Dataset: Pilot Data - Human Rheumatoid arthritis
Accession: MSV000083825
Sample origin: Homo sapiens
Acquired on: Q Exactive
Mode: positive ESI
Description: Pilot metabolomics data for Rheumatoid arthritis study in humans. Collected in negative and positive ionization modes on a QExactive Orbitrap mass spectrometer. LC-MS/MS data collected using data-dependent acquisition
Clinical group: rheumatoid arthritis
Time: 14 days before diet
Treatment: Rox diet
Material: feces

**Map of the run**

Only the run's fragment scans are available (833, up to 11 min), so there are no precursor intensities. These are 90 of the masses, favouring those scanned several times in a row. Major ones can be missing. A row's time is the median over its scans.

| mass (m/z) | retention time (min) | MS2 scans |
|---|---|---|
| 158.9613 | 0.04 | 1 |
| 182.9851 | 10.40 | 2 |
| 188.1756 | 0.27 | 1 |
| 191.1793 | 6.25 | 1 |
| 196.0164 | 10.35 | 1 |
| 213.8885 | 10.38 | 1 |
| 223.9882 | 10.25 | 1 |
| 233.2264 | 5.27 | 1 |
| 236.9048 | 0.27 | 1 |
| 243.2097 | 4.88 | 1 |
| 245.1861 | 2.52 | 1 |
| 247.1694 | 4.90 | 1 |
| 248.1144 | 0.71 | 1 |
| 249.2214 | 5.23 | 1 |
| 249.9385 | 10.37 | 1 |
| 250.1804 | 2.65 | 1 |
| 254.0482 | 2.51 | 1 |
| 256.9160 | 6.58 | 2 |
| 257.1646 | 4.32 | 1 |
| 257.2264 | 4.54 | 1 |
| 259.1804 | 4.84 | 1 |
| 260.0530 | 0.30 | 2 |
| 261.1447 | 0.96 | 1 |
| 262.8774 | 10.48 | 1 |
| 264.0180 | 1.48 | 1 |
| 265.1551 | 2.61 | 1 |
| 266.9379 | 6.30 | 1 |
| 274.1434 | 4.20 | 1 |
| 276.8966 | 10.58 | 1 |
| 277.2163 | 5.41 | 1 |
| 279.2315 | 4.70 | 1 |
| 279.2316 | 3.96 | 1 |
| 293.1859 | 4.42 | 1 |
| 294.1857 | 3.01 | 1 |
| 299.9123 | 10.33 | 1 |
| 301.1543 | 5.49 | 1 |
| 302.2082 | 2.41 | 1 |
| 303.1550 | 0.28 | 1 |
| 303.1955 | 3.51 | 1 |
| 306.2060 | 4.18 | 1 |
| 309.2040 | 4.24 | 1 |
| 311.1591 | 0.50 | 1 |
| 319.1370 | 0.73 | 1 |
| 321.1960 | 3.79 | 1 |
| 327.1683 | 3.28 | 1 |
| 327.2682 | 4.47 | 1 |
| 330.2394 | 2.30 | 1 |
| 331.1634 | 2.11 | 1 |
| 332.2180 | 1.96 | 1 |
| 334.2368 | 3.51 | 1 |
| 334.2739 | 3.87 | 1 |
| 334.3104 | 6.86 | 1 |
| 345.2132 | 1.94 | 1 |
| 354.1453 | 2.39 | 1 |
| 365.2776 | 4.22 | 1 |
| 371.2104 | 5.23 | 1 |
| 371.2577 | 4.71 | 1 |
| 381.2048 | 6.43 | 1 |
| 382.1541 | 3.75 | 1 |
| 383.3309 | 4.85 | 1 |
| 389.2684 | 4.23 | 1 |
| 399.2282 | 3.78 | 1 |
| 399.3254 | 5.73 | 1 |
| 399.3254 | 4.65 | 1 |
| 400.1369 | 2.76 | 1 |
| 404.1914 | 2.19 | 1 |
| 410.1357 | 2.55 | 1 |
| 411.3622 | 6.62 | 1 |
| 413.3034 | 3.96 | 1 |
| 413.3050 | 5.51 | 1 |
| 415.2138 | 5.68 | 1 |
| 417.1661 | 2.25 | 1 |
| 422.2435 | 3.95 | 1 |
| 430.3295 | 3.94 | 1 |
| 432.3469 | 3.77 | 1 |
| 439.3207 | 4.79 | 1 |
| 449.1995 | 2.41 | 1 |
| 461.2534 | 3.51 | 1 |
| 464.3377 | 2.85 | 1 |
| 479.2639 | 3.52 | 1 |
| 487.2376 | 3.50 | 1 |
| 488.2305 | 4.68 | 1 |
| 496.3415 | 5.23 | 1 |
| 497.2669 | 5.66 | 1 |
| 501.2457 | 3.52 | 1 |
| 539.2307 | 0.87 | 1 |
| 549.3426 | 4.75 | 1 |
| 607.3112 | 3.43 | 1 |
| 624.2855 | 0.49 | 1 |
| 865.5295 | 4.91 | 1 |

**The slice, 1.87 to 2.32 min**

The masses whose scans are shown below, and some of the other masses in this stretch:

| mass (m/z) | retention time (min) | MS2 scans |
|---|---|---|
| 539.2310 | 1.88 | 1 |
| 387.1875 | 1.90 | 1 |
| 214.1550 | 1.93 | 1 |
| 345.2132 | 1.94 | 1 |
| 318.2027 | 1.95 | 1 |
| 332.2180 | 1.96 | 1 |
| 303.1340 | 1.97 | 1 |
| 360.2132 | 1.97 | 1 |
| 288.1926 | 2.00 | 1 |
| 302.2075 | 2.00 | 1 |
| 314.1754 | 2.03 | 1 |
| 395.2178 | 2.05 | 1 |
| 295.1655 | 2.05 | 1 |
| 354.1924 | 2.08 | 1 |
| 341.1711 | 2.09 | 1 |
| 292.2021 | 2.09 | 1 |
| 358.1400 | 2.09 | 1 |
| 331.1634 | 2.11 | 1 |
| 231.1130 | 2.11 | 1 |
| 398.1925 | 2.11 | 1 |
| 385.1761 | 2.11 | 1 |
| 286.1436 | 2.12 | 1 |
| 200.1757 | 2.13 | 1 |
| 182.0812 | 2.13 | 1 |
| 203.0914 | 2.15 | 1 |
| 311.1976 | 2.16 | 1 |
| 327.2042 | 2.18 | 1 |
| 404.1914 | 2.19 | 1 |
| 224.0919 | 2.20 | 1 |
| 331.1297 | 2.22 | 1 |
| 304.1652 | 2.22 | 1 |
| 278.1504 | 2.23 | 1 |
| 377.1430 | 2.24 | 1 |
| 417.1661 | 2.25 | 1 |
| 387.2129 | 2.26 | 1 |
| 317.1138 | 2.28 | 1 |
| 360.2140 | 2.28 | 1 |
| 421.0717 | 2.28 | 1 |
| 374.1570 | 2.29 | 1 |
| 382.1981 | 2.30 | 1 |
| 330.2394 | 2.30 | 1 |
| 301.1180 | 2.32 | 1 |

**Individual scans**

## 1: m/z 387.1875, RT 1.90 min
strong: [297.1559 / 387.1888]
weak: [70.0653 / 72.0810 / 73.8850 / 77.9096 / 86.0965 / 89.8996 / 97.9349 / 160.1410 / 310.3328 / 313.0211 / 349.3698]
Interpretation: Small ions: 86.0965 C5H12N+, 72.0810 C4H10N+, 70.0653 C4H8N+. Often a marker: 86.0965 (leucine or isoleucine immonium), 70.0653 (proline immonium); isomers are possible. Candidate ion formulas, none certain: C16H27N4O7+, score 0.09. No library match.

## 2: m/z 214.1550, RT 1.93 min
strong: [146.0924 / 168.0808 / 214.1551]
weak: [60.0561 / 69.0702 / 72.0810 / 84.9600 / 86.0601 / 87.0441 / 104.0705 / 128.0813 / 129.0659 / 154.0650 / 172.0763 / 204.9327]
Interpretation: C10H20N3O2+; most likely C10H19N3O2 as [M+H]+. No structure assigned. Confidence 0.73.
Peak assignments:
  214.1551 precursor
  146.0924 C5H12N3O2+
  129.0659 C5H9N2O2+
  128.0813 C5H10N3O+
  104.0705 C4H10NO2+
  87.0441 C4H7O2+
  86.0601 C4H8NO+
  72.0810 C4H10N+
  69.0702 C5H9+
Structure candidates for C10H19N3O2 [M+H]+, most likely first:
  N-(3-carboxypropyl)-N-(3-methyl-2-butenyl) guanidine, CC(C)=CCN(CCCC(=O)O)C(=N)N (20%)
  CC(C)=CCNC(N)=NCCCC(=O)O (10%)
  CC(C)=CCOC(=O)CCCN=C(N)N (in silico) (6%)
  other (64%)

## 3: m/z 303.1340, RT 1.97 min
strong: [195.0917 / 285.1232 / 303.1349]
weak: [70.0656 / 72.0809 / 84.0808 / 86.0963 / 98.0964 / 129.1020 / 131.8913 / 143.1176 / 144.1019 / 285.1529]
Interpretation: [M+H]+ of C16H18N2O4; best candidate, uncertain: Aspergillspin B, OCC(O)C(O)CC(O)c1nccc2c1[nH]c1ccccc12. Confidence 0.52.
Peak assignments:
  303.1349 precursor
  285.1232 C16H17N2O3+
  195.0917 C13H11N2+
  144.1019 C7H14NO2+
  129.1020 C6H13N2O+
  98.0964 C6H12N+
  86.0963 C5H12N+
  84.0808 C5H10N+
  72.0809 C4H10N+
  70.0656 C4H8N+
Structure candidates for C16H18N2O4 [M+H]+, most likely first:
  Aspergillspin B, OCC(O)C(O)CC(O)c1nccc2c1[nH]c1ccccc12 (52%)
  other (48%)

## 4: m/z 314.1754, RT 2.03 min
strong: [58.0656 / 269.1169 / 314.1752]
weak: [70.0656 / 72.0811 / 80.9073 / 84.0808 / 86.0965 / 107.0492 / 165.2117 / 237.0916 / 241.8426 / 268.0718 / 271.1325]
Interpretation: C19H24NO3+; most likely C19H24NO3 as [M]+. No structure assigned. Confidence 0.91.
Peak assignments:
  314.1752 precursor
  271.1325 C17H19O3+
  269.1169 C17H17O3+
  237.0916 C16H13O2+
  107.0492 C7H7O+
  86.0965 C5H12N+
  84.0808 C5H10N+
  72.0811 C4H10N+
  70.0656 C4H8N+
  58.0656 C3H8N+
Structure candidates for C19H24NO3 [M]+, most likely first:
  Oblongine, COc1ccc2c(c1O)C(Cc1ccc(O)cc1)[N+](C)(C)CC2 (18%)
  Lotusine, COc1cc2c(cc1O)CC[N+](C)(C)C2Cc1ccc(O)cc1 (11%)
  other (71%)

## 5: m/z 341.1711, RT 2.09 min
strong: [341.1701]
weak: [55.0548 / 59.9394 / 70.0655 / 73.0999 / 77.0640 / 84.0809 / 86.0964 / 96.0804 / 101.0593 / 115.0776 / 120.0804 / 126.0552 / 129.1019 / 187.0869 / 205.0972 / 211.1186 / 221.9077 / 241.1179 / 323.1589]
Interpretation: Best ion formula, uncertain: C16H25N2O6+. This scan alone may not settle the call. Confidence 0.90.
Peak assignments:
  341.1701 precursor
  241.1179 C11H17N2O4+
  211.1186 C8H19O6+
  205.0972 C11H13N2O2+
  187.0869 C11H11N2O+
  129.1019 C6H13N2O+
  126.0552 C6H8NO2+
  120.0804 C8H10N+
  101.0593 C5H9O2+
  96.0804 C6H10N+
  86.0964 C5H12N+
  84.0809 C5H10N+
  70.0655 C4H8N+
  55.0548 C4H7+

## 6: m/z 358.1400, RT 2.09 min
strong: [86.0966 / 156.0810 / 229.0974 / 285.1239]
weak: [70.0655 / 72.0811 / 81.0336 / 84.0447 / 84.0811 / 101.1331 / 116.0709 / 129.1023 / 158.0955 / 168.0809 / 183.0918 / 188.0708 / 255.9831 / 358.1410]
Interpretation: Best ion formula, uncertain: C18H20N3O5+. Confidence 0.68.
Peak assignments:
  358.1410 precursor
  285.1239 C16H17N2O3+
  229.0974 C13H13N2O2+
  188.0708 C11H10NO2+
  183.0918 C12H11N2+
  168.0809 C12H10N+
  156.0810 C11H10N+
  129.1023 C6H13N2O+
  116.0709 C5H10NO2+
  86.0966 C5H12N+
  84.0811 C5H10N+
  84.0447 C4H6NO+
  81.0336 C5H5O+
  72.0811 C4H10N+
  70.0655 C4H8N+

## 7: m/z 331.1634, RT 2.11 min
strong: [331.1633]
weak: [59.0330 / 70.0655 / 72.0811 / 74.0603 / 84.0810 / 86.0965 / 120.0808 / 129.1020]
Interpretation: Small ions: 129.1020 C6H13N2O+, 120.0808 C8H10N+, 86.0965 C5H12N+, 84.0810 C5H10N+, 74.0603 C3H8NO+, 72.0811 C4H10N+, 70.0655 C4H8N+. Often a marker: 120.0808 (phenylalanine immonium), 86.0965 (leucine or isoleucine immonium), 84.0810 (lysine or pipecolate immonium); isomers are possible. No confident formula. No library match.

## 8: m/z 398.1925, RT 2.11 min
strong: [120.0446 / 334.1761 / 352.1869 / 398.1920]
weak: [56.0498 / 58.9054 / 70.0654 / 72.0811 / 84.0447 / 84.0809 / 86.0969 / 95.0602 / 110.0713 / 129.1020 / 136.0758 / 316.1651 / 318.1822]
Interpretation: Neutral losses: CH2O2 to 352.1869, CH2O2 + H2O to 334.1761. Candidate ion formulas, none certain: C18H28N3O7+, score 0.81. The first would be C18H27N3O7 as [M+H]+. Assuming C18H28N3O7+: peaks explained: 352.1869 C17H26N3O5+, 334.1761 C17H24N3O4+, 318.1822 C17H24N3O3+, 316.1651 C17H22N3O3+, 136.0758 C8H10NO+, 129.1020 C6H13N2O+, 120.0446 C7H6NO+, 110.0713 C5H8N3+, 95.0602 C5H7N2+, 86.0969 C5H12N+, 84.0809 C5H10N+, 84.0447 C4H6NO+, 72.0811 C4H10N+, 70.0654 C4H8N+, 56.0498 C3H6N+. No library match.

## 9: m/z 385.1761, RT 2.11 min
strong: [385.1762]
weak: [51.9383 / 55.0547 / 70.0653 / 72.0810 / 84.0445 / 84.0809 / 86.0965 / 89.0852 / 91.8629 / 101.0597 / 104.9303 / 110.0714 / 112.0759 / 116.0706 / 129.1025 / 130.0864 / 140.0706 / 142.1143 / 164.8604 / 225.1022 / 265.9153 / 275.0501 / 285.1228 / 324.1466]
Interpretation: Small ions: 140.0706 C7H10NO2+, 130.0864 C6H12NO2+, 129.1025 C6H13N2O+, 116.0706 C5H10NO2+, 112.0759 C6H10NO+, 110.0714 C5H8N3+, 101.0597 C5H9O2+, 86.0965 C5H12N+, 84.0809 C5H10N+, 84.0445 C4H6NO+, 72.0810 C4H10N+, 70.0653 C4H8N+, 55.0547 C4H7+. Often a marker: 110.0714 (histidine immonium), 86.0965 (leucine or isoleucine immonium), 84.0809 (lysine or pipecolate immonium); isomers are possible. Candidate ion formulas, none certain: C21H25N2O5+, score 0.33. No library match.

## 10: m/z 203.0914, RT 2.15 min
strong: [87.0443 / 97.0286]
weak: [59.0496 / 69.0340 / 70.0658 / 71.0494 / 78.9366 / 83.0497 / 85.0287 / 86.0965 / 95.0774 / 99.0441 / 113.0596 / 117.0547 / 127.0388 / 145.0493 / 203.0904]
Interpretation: Small ions: 127.0388 C6H7O3+, 117.0547 C5H9O3+, 113.0596 C6H9O2+, 99.0441 C5H7O2+, 97.0286 C5H5O2+, 87.0443 C4H7O2+, 85.0287 C4H5O2+, 69.0340 C4H5O+, 59.0496 C3H7O+. No confident formula. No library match.

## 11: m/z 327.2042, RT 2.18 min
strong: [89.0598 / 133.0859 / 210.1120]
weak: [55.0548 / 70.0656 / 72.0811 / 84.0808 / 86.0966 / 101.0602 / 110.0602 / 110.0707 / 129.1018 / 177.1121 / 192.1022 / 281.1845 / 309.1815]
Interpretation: Small ions: 133.0859 C6H13O3+, 129.1018 C6H13N2O+, 110.0602 C6H8NO+, 101.0602 C5H9O2+, 89.0598 C4H9O2+, 86.0966 C5H12N+, 84.0808 C5H10N+, 72.0811 C4H10N+, 70.0656 C4H8N+. Often a marker: 133.0859 (polyethylene glycol unit), 89.0598 (polyethylene glycol unit), 84.0808 (lysine or pipecolate immonium); isomers are possible. No confident formula. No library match.

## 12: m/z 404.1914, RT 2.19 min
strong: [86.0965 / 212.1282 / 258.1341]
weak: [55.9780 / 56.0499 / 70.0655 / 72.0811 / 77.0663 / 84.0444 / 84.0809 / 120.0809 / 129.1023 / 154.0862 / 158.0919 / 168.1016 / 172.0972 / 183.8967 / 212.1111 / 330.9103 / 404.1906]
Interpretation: Neutral losses: C6H10O4 to 258.1341. Candidate ion formulas, none certain: C18H30NO9+, score 0.88. Assuming C18H30NO9+: assigned ions: 258.1341 C12H20NO5+, 212.1282 C11H18NO3+, 172.0972 C8H14NO3+, 168.1016 C9H14NO2+, 154.0862 C8H12NO2+. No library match.

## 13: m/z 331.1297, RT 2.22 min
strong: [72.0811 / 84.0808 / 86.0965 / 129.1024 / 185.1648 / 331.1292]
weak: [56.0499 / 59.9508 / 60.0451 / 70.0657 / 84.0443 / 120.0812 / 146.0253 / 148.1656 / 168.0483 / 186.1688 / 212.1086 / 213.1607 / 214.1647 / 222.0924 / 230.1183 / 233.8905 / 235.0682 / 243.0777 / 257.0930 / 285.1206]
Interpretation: Best ion formula, uncertain: C12H24N2NaO5S+. Confidence 0.52. Class: Carboxylic acids and derivatives.
Peak assignments:
  331.1292 precursor
  257.0930 C9H18N2NaO3S+
  243.0777 C8H16N2NaO3S+
  230.1183 C9H21NNaO2S+
  222.0924 C10H17NNaOS+
  213.1607 C11H21N2O2+
  212.1086 C9H19NNaOS+
  185.1648 C10H21N2O+
  168.0483 C8H10NOS+
  146.0253 C3H9NNaO2S+
  129.1024 C6H13N2O+
  120.0812 C8H10N+
  86.0965 C5H12N+
  84.0808 C5H10N+
  84.0443 C4H6NO+
  72.0811 C4H10N+
  70.0657 C4H8N+
  60.0451 C2H6NO+
  56.0499 C3H6N+

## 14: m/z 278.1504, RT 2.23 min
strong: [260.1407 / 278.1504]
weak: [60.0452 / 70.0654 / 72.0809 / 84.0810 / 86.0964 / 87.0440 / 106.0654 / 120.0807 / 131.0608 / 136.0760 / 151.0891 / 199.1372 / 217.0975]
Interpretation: Best ion formula, uncertain: C14H20N3O3+. Confidence 0.51.
Peak assignments:
  278.1504 precursor
  217.0975 C12H13N2O2+
  136.0760 C8H10NO+
  131.0608 C8H7N2+
  120.0807 C8H10N+
  106.0654 C7H8N+
  87.0440 C4H7O2+
  86.0964 C5H12N+
  84.0810 C5H10N+
  72.0809 C4H10N+
  70.0654 C4H8N+
  60.0452 C2H6NO+

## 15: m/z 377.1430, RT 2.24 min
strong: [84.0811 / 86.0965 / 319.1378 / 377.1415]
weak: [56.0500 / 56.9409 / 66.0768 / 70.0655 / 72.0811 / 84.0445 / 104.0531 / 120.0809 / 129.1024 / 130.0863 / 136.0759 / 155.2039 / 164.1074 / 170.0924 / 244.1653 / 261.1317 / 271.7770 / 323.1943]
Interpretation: Small ions: 170.0924 C7H12N3O2+, 164.1074 C10H14NO+, 136.0759 C8H10NO+, 130.0863 C6H12NO2+, 129.1024 C6H13N2O+, 120.0809 C8H10N+, 86.0965 C5H12N+, 84.0811 C5H10N+, 84.0445 C4H6NO+, 72.0811 C4H10N+, 70.0655 C4H8N+, 56.0500 C3H6N+. Often a marker: 136.0759 (tyrosine immonium), 120.0809 (phenylalanine immonium), 86.0965 (leucine or isoleucine immonium); isomers are possible. No confident formula. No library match.

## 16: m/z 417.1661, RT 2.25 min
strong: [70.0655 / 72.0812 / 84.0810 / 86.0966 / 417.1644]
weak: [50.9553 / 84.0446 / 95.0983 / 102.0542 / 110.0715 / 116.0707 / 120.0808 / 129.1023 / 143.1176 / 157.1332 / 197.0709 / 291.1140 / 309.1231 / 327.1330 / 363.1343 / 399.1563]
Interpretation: Neutral losses: 3 H2O to 363.1343. Small ions: 157.1332 C8H17N2O+, 143.1176 C7H15N2O+, 129.1023 C6H13N2O+, 120.0808 C8H10N+, 116.0707 C5H10NO2+, 110.0715 C5H8N3+, 86.0966 C5H12N+, 84.0810 C5H10N+, 84.0446 C4H6NO+, 72.0812 C4H10N+, 70.0655 C4H8N+. Often a marker: 86.0966 (leucine or isoleucine immonium), 84.0810 (lysine or pipecolate immonium), 70.0655 (proline immonium); isomers are possible. Candidate ion formulas, none certain: C21H25N2O7+, score 0.34. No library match.

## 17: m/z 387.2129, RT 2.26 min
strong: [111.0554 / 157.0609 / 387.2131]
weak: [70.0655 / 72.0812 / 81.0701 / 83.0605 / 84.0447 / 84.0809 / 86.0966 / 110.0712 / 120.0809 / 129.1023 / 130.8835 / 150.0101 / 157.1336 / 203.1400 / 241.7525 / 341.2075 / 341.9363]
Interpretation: Best ion formula, uncertain: C18H31N2O7+. Confidence 0.60.
Peak assignments:
  387.2131 precursor
  341.2075 C17H29N2O5+
  157.0609 C6H9N2O3+
  129.1023 C6H13N2O+
  111.0554 C5H7N2O+
  86.0966 C5H12N+
  84.0809 C5H10N+
  72.0812 C4H10N+
  70.0655 C4H8N+

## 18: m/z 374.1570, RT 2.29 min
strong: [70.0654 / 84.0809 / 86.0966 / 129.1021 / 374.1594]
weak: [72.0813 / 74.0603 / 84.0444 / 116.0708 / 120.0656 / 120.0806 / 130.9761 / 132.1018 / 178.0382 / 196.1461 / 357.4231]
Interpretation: Small ions: 132.1018 C6H14NO2+, 129.1021 C6H13N2O+, 120.0806 C8H10N+, 120.0656 C4H10NO3+, 116.0708 C5H10NO2+, 86.0966 C5H12N+, 84.0809 C5H10N+, 84.0444 C4H6NO+, 74.0603 C3H8NO+, 72.0813 C4H10N+, 70.0654 C4H8N+. Often a marker: 120.0806 (phenylalanine immonium), 86.0966 (leucine or isoleucine immonium), 84.0809 (lysine or pipecolate immonium); isomers are possible. Candidate ion formulas, none certain: C16H20N7O4+, score 0.22. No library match.

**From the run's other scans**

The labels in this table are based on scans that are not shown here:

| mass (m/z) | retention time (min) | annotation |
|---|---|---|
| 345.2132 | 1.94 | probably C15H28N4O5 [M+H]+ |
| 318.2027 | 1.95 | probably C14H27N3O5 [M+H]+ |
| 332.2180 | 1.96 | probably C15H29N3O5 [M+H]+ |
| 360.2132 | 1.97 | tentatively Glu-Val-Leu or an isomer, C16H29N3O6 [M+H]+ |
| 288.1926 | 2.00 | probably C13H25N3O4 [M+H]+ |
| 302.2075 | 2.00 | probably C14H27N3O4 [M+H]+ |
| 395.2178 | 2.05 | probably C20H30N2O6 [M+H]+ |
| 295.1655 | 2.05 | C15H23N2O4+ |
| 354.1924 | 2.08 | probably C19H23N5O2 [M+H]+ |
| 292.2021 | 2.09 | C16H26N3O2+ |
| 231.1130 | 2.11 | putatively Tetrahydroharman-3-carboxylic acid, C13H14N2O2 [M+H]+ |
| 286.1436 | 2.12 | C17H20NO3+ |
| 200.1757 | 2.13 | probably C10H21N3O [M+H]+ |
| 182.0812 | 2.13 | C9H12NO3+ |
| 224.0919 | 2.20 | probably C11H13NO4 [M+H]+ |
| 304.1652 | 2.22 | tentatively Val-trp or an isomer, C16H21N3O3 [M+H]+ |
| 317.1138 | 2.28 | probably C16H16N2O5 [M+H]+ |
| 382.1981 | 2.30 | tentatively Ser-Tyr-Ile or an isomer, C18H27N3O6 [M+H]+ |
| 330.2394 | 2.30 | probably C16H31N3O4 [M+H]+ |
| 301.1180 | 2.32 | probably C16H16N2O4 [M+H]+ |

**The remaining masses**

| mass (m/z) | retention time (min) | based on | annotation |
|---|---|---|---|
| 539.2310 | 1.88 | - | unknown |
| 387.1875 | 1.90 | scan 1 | unknown |
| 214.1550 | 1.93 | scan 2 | probably C10H19N3O2 [M+H]+ |
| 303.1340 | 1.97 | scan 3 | tentatively Aspergillspin B, C16H18N2O4 [M+H]+ |
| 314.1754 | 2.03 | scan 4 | probably C19H24NO3 [M]+ |
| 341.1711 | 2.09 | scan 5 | tentatively C16H25N2O6+ |
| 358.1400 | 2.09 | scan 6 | tentatively C18H20N3O5+ |
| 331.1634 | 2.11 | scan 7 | unknown |
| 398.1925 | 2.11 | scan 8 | unknown |
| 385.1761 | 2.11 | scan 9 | unknown |
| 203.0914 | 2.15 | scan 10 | unknown |
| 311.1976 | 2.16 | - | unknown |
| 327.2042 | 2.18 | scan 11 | unknown |
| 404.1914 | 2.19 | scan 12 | unknown |
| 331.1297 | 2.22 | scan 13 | tentatively C12H24N2NaO5S+ |
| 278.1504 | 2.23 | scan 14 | tentatively C14H20N3O3+ |
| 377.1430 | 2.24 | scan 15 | unknown |
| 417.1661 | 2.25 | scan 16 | unknown |
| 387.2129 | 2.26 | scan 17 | tentatively C18H31N2O7+ |
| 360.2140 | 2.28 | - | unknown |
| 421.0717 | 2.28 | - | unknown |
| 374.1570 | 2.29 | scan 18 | unknown |